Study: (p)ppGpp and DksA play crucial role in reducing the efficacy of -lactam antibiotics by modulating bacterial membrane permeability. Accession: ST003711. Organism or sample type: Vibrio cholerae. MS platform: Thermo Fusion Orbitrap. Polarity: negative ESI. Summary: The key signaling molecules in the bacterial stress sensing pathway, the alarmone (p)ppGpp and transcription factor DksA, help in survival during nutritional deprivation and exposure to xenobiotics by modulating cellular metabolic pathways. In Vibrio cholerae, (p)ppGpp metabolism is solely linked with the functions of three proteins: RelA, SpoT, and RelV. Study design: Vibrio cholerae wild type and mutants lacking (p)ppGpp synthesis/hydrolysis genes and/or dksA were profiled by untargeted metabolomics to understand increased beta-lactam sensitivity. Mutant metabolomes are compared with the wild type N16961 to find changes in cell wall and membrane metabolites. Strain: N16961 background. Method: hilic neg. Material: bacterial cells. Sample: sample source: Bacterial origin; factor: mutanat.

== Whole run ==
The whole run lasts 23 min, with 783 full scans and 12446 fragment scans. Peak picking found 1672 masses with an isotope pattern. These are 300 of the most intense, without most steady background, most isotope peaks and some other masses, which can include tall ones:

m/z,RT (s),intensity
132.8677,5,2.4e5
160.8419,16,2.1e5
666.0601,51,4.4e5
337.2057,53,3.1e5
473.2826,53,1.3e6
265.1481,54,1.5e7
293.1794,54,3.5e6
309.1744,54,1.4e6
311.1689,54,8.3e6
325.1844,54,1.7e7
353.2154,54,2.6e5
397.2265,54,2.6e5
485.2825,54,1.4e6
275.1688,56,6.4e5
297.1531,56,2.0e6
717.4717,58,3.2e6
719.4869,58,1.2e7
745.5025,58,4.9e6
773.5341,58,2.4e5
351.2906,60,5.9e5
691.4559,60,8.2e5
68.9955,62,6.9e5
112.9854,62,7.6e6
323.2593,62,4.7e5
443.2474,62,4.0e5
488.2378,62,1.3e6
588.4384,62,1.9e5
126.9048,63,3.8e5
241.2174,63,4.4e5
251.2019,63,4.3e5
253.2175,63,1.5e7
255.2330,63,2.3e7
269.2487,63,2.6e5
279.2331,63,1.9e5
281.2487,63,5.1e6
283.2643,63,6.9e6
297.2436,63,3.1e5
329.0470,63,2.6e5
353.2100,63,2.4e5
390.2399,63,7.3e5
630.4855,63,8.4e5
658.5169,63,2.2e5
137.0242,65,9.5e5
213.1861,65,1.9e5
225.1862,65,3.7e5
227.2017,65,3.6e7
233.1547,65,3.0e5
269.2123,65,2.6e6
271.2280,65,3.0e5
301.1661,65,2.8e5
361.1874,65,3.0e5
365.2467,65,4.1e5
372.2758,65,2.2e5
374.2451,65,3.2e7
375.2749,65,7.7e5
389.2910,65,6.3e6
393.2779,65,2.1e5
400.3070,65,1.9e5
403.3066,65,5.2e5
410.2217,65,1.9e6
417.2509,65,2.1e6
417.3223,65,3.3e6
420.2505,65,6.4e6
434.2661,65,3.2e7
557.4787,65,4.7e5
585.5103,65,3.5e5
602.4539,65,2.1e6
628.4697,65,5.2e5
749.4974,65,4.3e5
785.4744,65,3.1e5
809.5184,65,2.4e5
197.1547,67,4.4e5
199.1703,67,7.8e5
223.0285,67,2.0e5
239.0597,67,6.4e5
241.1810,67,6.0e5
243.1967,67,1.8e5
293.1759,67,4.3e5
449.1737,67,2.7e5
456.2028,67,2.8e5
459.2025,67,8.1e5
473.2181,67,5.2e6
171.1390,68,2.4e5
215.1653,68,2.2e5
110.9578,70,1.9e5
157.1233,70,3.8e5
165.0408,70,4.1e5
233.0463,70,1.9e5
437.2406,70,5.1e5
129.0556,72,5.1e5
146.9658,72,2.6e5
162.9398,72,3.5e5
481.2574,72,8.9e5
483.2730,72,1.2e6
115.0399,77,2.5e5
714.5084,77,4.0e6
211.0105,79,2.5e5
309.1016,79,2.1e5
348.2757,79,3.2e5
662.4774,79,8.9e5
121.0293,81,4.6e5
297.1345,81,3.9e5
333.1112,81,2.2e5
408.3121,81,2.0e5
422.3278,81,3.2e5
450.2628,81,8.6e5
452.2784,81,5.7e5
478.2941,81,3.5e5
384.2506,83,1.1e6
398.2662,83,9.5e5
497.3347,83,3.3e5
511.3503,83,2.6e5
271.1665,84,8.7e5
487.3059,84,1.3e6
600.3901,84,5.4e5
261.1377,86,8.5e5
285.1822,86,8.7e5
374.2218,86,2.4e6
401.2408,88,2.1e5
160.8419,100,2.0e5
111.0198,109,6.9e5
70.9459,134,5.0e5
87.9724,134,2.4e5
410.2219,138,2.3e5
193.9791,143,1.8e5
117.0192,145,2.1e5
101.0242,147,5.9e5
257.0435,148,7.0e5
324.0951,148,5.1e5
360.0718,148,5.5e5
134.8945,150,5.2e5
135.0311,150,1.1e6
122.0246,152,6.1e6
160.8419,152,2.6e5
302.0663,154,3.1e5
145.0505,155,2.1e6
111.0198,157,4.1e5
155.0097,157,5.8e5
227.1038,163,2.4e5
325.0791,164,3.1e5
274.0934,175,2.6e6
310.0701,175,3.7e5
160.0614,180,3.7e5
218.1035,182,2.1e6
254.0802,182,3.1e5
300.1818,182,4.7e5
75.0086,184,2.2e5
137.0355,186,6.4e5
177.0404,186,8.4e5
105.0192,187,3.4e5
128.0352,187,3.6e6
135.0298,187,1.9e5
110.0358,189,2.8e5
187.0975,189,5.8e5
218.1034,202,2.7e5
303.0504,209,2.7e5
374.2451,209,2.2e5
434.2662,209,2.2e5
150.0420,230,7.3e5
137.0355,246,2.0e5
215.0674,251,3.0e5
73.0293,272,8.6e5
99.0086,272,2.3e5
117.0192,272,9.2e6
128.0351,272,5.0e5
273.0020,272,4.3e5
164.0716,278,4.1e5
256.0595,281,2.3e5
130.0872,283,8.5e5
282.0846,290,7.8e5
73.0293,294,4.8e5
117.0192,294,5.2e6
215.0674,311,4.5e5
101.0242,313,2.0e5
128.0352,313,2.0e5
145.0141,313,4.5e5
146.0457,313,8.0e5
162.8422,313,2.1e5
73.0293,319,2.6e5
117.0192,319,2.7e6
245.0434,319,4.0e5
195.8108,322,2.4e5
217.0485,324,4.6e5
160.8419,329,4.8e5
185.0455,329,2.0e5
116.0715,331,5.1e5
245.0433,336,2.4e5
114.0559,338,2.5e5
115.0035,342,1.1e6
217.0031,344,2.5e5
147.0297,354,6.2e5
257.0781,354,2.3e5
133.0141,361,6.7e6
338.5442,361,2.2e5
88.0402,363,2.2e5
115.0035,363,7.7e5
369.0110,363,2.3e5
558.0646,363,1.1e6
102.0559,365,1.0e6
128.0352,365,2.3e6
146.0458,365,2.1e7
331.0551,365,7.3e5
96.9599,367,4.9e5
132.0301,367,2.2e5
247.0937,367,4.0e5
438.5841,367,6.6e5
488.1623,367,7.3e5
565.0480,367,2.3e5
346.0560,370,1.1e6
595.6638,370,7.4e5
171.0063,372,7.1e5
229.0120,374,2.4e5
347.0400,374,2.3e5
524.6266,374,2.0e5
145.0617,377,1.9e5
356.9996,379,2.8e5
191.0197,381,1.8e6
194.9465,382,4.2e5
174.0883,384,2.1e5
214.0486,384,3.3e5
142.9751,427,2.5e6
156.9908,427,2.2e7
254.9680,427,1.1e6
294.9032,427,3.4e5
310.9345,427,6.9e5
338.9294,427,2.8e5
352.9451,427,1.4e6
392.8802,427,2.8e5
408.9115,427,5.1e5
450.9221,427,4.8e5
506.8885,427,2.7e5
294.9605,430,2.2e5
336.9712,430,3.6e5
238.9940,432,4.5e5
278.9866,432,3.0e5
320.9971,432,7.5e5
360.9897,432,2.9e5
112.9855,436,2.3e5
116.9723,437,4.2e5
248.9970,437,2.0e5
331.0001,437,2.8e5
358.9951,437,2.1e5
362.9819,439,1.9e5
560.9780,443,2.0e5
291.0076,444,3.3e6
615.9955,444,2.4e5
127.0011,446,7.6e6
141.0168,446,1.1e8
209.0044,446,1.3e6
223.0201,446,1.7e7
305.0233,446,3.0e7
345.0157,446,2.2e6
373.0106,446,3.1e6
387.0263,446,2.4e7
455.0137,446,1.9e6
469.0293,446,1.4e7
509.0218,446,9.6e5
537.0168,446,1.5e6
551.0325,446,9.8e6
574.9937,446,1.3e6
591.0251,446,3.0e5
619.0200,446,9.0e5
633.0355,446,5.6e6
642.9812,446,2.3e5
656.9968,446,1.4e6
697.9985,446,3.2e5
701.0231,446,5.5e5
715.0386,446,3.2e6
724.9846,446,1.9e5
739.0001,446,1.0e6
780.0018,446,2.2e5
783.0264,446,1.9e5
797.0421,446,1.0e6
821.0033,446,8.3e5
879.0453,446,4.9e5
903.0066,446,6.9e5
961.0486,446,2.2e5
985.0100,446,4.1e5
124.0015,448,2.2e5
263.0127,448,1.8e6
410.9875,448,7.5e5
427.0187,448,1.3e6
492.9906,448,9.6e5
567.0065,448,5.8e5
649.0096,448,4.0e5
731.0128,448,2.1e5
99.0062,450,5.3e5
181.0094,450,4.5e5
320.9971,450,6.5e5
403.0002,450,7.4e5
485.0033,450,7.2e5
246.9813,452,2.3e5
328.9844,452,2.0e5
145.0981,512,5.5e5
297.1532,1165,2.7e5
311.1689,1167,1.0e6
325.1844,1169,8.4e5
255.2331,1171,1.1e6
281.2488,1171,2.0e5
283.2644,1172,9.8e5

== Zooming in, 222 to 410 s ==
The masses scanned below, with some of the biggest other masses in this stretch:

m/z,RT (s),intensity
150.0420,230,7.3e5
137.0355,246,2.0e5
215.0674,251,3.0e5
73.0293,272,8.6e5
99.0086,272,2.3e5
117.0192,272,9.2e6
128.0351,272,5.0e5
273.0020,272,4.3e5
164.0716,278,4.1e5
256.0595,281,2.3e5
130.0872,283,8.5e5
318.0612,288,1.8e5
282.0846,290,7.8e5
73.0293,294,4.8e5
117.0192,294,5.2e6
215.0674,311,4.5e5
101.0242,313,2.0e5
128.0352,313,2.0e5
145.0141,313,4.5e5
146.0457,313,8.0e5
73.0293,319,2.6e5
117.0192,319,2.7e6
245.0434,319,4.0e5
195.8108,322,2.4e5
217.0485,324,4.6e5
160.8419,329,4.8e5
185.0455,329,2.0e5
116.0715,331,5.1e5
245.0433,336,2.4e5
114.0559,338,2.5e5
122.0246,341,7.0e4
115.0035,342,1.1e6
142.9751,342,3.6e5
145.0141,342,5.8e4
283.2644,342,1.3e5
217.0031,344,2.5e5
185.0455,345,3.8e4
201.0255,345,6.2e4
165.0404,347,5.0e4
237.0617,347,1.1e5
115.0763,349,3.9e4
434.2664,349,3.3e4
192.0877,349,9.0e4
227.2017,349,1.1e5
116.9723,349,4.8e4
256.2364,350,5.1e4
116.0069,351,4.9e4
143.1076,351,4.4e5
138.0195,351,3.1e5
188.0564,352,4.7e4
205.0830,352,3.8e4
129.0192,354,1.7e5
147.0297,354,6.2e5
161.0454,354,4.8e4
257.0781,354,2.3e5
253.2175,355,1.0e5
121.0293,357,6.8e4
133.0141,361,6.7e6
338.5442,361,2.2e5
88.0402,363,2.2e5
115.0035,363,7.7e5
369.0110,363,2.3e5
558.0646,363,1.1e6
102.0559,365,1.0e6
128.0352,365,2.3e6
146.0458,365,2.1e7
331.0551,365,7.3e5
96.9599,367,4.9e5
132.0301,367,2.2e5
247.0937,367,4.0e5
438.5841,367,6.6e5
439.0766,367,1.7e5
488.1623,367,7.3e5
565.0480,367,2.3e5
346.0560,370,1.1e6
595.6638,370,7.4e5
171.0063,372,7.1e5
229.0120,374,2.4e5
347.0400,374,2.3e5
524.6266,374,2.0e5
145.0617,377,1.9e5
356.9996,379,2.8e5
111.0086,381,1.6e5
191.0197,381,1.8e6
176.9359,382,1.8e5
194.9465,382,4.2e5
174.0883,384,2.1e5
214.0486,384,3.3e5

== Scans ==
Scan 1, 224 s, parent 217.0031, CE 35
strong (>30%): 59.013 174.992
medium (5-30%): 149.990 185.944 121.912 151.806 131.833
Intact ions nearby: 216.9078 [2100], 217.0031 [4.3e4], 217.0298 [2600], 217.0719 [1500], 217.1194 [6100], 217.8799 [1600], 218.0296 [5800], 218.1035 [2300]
Neutral losses: C2H2O to 174.992. No formula scored well. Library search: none.

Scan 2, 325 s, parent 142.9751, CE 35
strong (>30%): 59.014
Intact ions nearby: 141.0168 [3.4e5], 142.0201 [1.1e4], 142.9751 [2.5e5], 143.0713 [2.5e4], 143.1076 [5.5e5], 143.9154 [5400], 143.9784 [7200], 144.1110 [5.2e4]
Tentative composition C2H4ClO5-. This ion alone may not settle the call. The spectrum may be mixed.

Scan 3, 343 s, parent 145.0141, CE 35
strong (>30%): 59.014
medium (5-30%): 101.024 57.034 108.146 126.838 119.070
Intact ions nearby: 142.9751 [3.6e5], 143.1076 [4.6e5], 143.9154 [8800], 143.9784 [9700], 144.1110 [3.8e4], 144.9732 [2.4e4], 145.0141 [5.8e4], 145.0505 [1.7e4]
Composition C5H5O5-; not identified further.

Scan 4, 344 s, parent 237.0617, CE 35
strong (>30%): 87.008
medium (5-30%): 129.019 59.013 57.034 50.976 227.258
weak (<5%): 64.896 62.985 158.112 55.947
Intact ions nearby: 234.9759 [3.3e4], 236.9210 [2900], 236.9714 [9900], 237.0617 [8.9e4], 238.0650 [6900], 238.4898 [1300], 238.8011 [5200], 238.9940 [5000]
Fragment formulas: 129.019 C5H5O4-, 87.008 C3H3O3-. Composition C8H13O8-; not identified further.

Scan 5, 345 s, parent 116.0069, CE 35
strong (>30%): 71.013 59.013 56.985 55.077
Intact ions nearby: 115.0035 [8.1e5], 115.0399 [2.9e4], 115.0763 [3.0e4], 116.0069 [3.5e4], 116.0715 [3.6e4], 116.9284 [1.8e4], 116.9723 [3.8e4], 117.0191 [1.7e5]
Tentative composition C4H3O4-. The selected precursor is its M+1 isotope peak. The spectrum may be mixed.

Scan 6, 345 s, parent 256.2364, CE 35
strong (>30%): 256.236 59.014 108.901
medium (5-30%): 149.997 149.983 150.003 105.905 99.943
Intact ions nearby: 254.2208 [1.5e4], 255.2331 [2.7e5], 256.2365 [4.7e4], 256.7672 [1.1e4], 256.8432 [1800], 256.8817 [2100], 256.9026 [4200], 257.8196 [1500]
Composition C16H31O2-; not identified further. The selected precursor is its M+1 isotope peak.

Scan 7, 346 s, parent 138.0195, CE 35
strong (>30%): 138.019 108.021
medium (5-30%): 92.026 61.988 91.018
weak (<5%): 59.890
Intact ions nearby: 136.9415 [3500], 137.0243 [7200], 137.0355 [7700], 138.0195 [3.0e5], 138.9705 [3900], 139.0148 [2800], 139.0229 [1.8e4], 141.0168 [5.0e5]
C6H4NO3-; most likely C6H5NO3 as [M-H]-. No structure assigned.

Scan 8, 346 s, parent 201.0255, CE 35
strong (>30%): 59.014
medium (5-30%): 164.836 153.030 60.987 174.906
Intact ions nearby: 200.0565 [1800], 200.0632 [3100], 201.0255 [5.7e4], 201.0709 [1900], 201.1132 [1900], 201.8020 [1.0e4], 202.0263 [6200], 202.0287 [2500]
No formula scored well. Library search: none.

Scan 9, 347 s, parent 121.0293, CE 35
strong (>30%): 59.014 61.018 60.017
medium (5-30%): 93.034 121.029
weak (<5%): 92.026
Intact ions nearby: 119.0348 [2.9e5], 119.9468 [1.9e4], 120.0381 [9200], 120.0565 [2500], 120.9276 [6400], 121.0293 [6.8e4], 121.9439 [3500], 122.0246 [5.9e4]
Neutral losses: CO to 93.034. C7H5O2-; most likely C7H6O2 as [M-H]-. No structure assigned.

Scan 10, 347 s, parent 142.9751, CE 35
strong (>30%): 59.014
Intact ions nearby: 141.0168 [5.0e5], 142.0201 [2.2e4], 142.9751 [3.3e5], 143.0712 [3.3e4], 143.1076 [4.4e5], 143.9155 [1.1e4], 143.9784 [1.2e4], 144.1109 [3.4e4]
Tentative composition C2H4ClO5-. This ion alone may not settle the call. The spectrum may be mixed.

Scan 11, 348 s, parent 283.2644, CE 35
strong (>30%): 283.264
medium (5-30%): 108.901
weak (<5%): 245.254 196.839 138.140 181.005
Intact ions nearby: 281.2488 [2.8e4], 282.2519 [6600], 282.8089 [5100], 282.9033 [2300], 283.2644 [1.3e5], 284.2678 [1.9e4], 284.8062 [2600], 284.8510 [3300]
Tentative composition C18H35O2-.

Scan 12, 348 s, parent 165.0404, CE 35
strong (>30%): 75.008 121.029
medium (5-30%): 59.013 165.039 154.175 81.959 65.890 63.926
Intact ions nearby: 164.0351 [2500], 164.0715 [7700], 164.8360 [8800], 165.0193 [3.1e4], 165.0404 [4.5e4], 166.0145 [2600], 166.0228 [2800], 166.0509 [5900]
Composition C5H9O6-; not identified further. A better scan would help confirm this.

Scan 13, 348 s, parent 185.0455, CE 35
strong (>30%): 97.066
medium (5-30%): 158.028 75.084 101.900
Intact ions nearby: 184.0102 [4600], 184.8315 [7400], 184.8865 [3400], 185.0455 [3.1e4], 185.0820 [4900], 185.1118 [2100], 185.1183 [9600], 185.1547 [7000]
C8H9O5-; most likely C8H10O5 as [M-H]-. No structure assigned. The spectrum may be mixed.

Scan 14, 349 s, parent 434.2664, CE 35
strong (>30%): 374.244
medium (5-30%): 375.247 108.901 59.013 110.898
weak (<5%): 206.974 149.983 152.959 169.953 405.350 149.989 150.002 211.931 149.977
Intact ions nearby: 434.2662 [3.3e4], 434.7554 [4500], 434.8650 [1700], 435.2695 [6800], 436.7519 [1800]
Neutral losses: C2H4O2 to 374.244. Candidate ion formulas, none certain: C23H36N3O5-, score 0.27. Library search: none.

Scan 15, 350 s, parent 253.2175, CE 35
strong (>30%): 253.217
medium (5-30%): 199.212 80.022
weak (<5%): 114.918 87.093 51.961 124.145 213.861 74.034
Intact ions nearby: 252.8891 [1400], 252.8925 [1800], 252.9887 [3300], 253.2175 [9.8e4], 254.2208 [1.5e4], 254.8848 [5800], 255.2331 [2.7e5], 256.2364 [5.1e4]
Tentative composition C16H29O2-.

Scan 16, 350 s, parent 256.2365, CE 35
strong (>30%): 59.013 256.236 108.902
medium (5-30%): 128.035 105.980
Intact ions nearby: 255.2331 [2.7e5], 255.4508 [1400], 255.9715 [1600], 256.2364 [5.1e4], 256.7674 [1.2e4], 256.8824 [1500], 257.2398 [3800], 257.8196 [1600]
C16H31O2-; most likely C16H32O2 as [M-H]-. No structure assigned. Likely class: Fatty Acyls. The selected precursor is its M+1 isotope peak.

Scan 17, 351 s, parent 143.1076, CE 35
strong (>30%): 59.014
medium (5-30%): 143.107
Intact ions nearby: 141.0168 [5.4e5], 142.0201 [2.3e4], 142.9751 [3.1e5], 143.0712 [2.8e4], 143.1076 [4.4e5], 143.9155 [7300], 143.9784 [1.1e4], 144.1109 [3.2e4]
C8H15O2-; most likely C8H16O2 as [M-H]-. No structure assigned.
Structure candidates for C8H16O2 [M-H]-, most likely first:
  octanoate, CCCCCCCC(=O)O (27%)
  Hexyl acetate, CCCCCCOC(C)=O (6%)
  not listed (67%)

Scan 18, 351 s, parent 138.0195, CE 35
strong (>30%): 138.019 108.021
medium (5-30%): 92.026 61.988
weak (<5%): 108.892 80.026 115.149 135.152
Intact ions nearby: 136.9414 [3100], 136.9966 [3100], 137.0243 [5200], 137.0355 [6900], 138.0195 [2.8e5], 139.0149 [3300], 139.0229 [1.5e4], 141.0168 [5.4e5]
Composition C6H4NO3-; not identified further.

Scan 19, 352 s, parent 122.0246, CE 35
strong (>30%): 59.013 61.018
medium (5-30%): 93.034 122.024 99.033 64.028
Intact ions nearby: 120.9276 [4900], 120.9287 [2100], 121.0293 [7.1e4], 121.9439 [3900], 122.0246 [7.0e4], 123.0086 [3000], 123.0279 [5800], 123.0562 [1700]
Tentative composition C6H4NO2-. A better scan would help confirm this.

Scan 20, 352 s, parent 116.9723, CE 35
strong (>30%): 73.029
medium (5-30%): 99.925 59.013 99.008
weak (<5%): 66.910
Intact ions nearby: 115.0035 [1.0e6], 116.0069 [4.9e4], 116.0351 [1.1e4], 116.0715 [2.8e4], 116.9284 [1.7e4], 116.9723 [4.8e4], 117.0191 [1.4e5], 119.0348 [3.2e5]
No formula scored well. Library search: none. The spectrum may be mixed.

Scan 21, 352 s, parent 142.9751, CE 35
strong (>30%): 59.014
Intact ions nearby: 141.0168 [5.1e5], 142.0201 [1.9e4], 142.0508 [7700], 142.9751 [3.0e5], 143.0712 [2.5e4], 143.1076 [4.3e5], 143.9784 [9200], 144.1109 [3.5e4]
Tentative composition C2H4ClO5-. This ion alone may not settle the call. The spectrum may be mixed.

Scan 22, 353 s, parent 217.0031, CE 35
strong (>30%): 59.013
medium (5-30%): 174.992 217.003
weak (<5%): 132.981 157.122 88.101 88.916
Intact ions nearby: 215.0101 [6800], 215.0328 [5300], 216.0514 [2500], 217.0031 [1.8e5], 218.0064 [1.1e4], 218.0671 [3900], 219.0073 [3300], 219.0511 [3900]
Neutral losses: C2H2O to 174.992. No formula scored well. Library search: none.

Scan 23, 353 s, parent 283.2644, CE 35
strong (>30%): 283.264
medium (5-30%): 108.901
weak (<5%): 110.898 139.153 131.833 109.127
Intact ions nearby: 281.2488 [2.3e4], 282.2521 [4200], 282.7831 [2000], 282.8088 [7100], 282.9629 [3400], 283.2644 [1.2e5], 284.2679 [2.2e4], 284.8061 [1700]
Tentative composition C18H35O2-. A better scan would help confirm this.

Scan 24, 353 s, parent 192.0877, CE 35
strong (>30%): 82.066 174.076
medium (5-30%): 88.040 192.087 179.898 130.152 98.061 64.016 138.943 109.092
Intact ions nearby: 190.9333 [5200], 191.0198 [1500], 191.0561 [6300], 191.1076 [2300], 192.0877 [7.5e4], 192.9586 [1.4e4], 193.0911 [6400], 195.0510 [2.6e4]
Neutral losses: H2O to 174.076. C7H14NO5-; most likely C7H15NO5 as [M-H]-. No structure assigned. Likely class: Carboxylic acids and derivatives.
Structure candidates for C7H15NO5 [M-H]-, most likely first:
  CC(NC(CO)(CO)CO)C(=O)O (36%)
  CC(NCC(O)C(O)CO)C(=O)O (13%)
  CN(CC(=O)O)C(CO)(CO)CO (in silico) (4%)
  not listed (47%)

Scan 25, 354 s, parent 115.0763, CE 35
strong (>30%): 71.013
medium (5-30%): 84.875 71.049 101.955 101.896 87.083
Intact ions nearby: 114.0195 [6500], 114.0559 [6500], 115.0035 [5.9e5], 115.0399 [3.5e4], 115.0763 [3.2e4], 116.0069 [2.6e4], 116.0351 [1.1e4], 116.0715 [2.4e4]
Tentative composition C6H11O2-. The spectrum may be mixed.

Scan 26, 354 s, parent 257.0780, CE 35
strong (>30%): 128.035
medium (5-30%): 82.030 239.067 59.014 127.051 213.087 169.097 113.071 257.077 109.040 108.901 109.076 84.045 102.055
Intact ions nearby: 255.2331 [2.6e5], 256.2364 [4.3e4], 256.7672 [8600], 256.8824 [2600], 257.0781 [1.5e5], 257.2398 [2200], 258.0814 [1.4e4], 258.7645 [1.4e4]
Composition C10H13N2O6-; not identified further. Likely class: Carboxylic acids and derivatives.

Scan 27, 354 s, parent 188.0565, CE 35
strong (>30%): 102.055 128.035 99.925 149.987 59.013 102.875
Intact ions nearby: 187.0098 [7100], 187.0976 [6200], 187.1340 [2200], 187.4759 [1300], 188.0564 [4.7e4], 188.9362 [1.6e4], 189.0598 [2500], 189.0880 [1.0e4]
Composition C7H10NO5-; not identified further. Likely class: Carboxylic acids and derivatives.

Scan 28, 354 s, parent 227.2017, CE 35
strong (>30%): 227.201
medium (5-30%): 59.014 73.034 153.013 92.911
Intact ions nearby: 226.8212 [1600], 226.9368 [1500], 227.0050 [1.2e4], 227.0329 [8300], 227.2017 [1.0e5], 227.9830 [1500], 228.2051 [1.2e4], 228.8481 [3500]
C14H27O2-; most likely C14H28O2 as [M-H]-. No structure assigned.

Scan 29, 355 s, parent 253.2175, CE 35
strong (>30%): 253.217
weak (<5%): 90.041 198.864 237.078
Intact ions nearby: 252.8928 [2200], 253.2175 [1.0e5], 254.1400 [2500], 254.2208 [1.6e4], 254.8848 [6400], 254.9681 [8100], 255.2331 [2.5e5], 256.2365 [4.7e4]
Tentative composition C16H29O2-.

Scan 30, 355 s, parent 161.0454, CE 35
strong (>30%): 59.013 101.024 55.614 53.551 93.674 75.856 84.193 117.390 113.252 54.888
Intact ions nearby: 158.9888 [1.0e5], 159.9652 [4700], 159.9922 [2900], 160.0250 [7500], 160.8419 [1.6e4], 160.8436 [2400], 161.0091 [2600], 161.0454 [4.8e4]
Neutral losses: C2H4O2 to 101.024. Composition C6H9O5-; not identified further. A better scan would help confirm this. Some main peaks are unassigned, so the spectrum may be mixed.

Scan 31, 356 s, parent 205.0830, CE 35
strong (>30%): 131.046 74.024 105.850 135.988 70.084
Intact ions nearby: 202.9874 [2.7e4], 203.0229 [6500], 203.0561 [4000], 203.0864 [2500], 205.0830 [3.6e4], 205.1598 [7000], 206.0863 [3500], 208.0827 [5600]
Composition C7H13N2O5-; not identified further. Likely class: Carboxylic acids and derivatives.

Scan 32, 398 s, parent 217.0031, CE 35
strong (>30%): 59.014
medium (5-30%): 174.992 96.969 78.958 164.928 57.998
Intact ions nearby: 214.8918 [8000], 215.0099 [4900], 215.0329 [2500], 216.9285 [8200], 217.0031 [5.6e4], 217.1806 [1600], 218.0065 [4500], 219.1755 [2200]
Reads as inorganic or metal-containing ion. A better scan would help confirm this.

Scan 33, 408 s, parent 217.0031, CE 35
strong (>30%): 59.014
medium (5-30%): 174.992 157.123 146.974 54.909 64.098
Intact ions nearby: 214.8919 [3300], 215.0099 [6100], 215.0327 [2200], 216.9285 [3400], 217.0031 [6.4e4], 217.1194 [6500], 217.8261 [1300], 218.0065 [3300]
Neutral losses: C2H2O to 174.992. Candidate ion formulas, none certain: C4H11O6P2-, score 0.19. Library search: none.

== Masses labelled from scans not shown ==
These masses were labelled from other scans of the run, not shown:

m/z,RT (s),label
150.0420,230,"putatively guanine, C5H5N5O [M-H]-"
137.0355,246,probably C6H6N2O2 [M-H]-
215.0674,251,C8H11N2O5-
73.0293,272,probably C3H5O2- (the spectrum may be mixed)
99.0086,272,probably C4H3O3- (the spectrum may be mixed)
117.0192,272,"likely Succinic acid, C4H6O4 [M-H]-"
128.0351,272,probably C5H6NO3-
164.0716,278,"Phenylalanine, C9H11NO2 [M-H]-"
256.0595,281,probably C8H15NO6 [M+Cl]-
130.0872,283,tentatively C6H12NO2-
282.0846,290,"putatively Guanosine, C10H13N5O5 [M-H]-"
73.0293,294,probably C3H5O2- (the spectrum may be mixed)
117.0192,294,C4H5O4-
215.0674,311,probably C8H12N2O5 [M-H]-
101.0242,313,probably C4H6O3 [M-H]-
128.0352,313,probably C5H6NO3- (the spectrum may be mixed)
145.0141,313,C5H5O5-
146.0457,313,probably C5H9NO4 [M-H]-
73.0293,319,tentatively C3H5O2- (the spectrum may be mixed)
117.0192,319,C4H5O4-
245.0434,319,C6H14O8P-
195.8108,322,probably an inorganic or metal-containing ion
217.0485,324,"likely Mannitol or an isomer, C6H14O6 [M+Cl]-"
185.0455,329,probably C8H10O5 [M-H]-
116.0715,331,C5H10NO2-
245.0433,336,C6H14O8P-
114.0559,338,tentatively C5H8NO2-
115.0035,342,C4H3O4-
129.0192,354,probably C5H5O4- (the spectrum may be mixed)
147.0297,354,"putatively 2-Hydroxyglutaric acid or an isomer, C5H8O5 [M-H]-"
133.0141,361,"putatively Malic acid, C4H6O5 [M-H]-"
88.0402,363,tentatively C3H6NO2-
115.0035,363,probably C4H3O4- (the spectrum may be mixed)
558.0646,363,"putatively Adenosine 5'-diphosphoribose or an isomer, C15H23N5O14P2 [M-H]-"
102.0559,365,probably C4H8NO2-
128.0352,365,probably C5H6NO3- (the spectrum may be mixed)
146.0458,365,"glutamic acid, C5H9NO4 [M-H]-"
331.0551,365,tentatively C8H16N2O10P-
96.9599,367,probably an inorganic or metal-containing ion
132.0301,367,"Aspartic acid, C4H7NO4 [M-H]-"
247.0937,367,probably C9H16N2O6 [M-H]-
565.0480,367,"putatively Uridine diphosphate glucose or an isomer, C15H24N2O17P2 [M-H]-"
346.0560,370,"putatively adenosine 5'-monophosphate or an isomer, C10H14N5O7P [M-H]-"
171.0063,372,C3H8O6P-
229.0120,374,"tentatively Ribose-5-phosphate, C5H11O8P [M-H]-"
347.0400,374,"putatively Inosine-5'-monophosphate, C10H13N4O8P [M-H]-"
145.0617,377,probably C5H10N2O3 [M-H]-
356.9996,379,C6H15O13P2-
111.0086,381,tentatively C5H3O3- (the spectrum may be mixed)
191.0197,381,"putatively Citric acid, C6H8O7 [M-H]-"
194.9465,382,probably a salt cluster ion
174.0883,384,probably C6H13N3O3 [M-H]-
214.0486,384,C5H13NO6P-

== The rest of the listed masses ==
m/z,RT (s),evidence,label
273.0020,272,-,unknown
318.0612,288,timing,probably [M+Cl]- of the molecule that gives 282.0846 (putatively Guanosine)
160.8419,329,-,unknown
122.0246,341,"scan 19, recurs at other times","tentatively C6H4NO2- (perhaps background, or a peak's tail)"
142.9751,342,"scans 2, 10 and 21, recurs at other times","tentatively C2H4ClO5- (the spectrum may be mixed) (perhaps background, or a peak's tail)"
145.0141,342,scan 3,C5H5O5-
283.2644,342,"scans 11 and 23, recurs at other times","tentatively C18H35O2- (perhaps background, or a peak's tail)"
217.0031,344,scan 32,probably an inorganic or metal-containing ion
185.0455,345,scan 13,probably C8H10O5 [M-H]- (the spectrum may be mixed)
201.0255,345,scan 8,unknown
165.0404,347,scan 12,probably C5H9O6-
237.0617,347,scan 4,C8H13O8-
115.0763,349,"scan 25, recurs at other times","tentatively C6H11O2- (the spectrum may be mixed) (perhaps background, or a peak's tail)"
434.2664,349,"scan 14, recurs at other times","unknown (perhaps background, or a peak's tail)"
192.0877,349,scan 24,probably C7H15NO5 [M-H]-
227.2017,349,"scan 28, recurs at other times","probably C14H28O2 [M-H]- (perhaps background, or a peak's tail)"
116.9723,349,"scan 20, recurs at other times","unknown (perhaps background, or a peak's tail)"
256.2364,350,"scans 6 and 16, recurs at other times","perhaps an isotope peak of C16H31O2- (perhaps background, or a peak's tail)"
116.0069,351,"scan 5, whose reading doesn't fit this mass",unknown
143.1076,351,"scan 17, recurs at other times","probably C8H16O2 [M-H]- (perhaps background, or a peak's tail)"
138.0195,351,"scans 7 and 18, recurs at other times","probably C6H5NO3 [M-H]- (perhaps background, or a peak's tail)"
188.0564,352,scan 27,C7H10NO5-
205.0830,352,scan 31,C7H13N2O5-
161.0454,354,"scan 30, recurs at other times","probably C6H9O5- (the spectrum may be mixed) (perhaps background, or a peak's tail)"
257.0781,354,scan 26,C10H13N2O6-
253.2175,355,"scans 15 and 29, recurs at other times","tentatively C16H29O2- (perhaps background, or a peak's tail)"
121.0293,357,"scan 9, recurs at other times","probably C7H6O2 [M-H]- (perhaps background, or a peak's tail)"
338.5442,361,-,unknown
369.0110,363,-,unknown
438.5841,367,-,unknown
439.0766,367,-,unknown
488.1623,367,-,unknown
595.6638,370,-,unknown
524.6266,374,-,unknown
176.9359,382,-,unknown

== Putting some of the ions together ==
- At 290 s, 2 masses probably come from one molecule, putatively Guanosine (C10H13N5O5): 282.0846 [M-H]- and 318.0612 [M+Cl]-.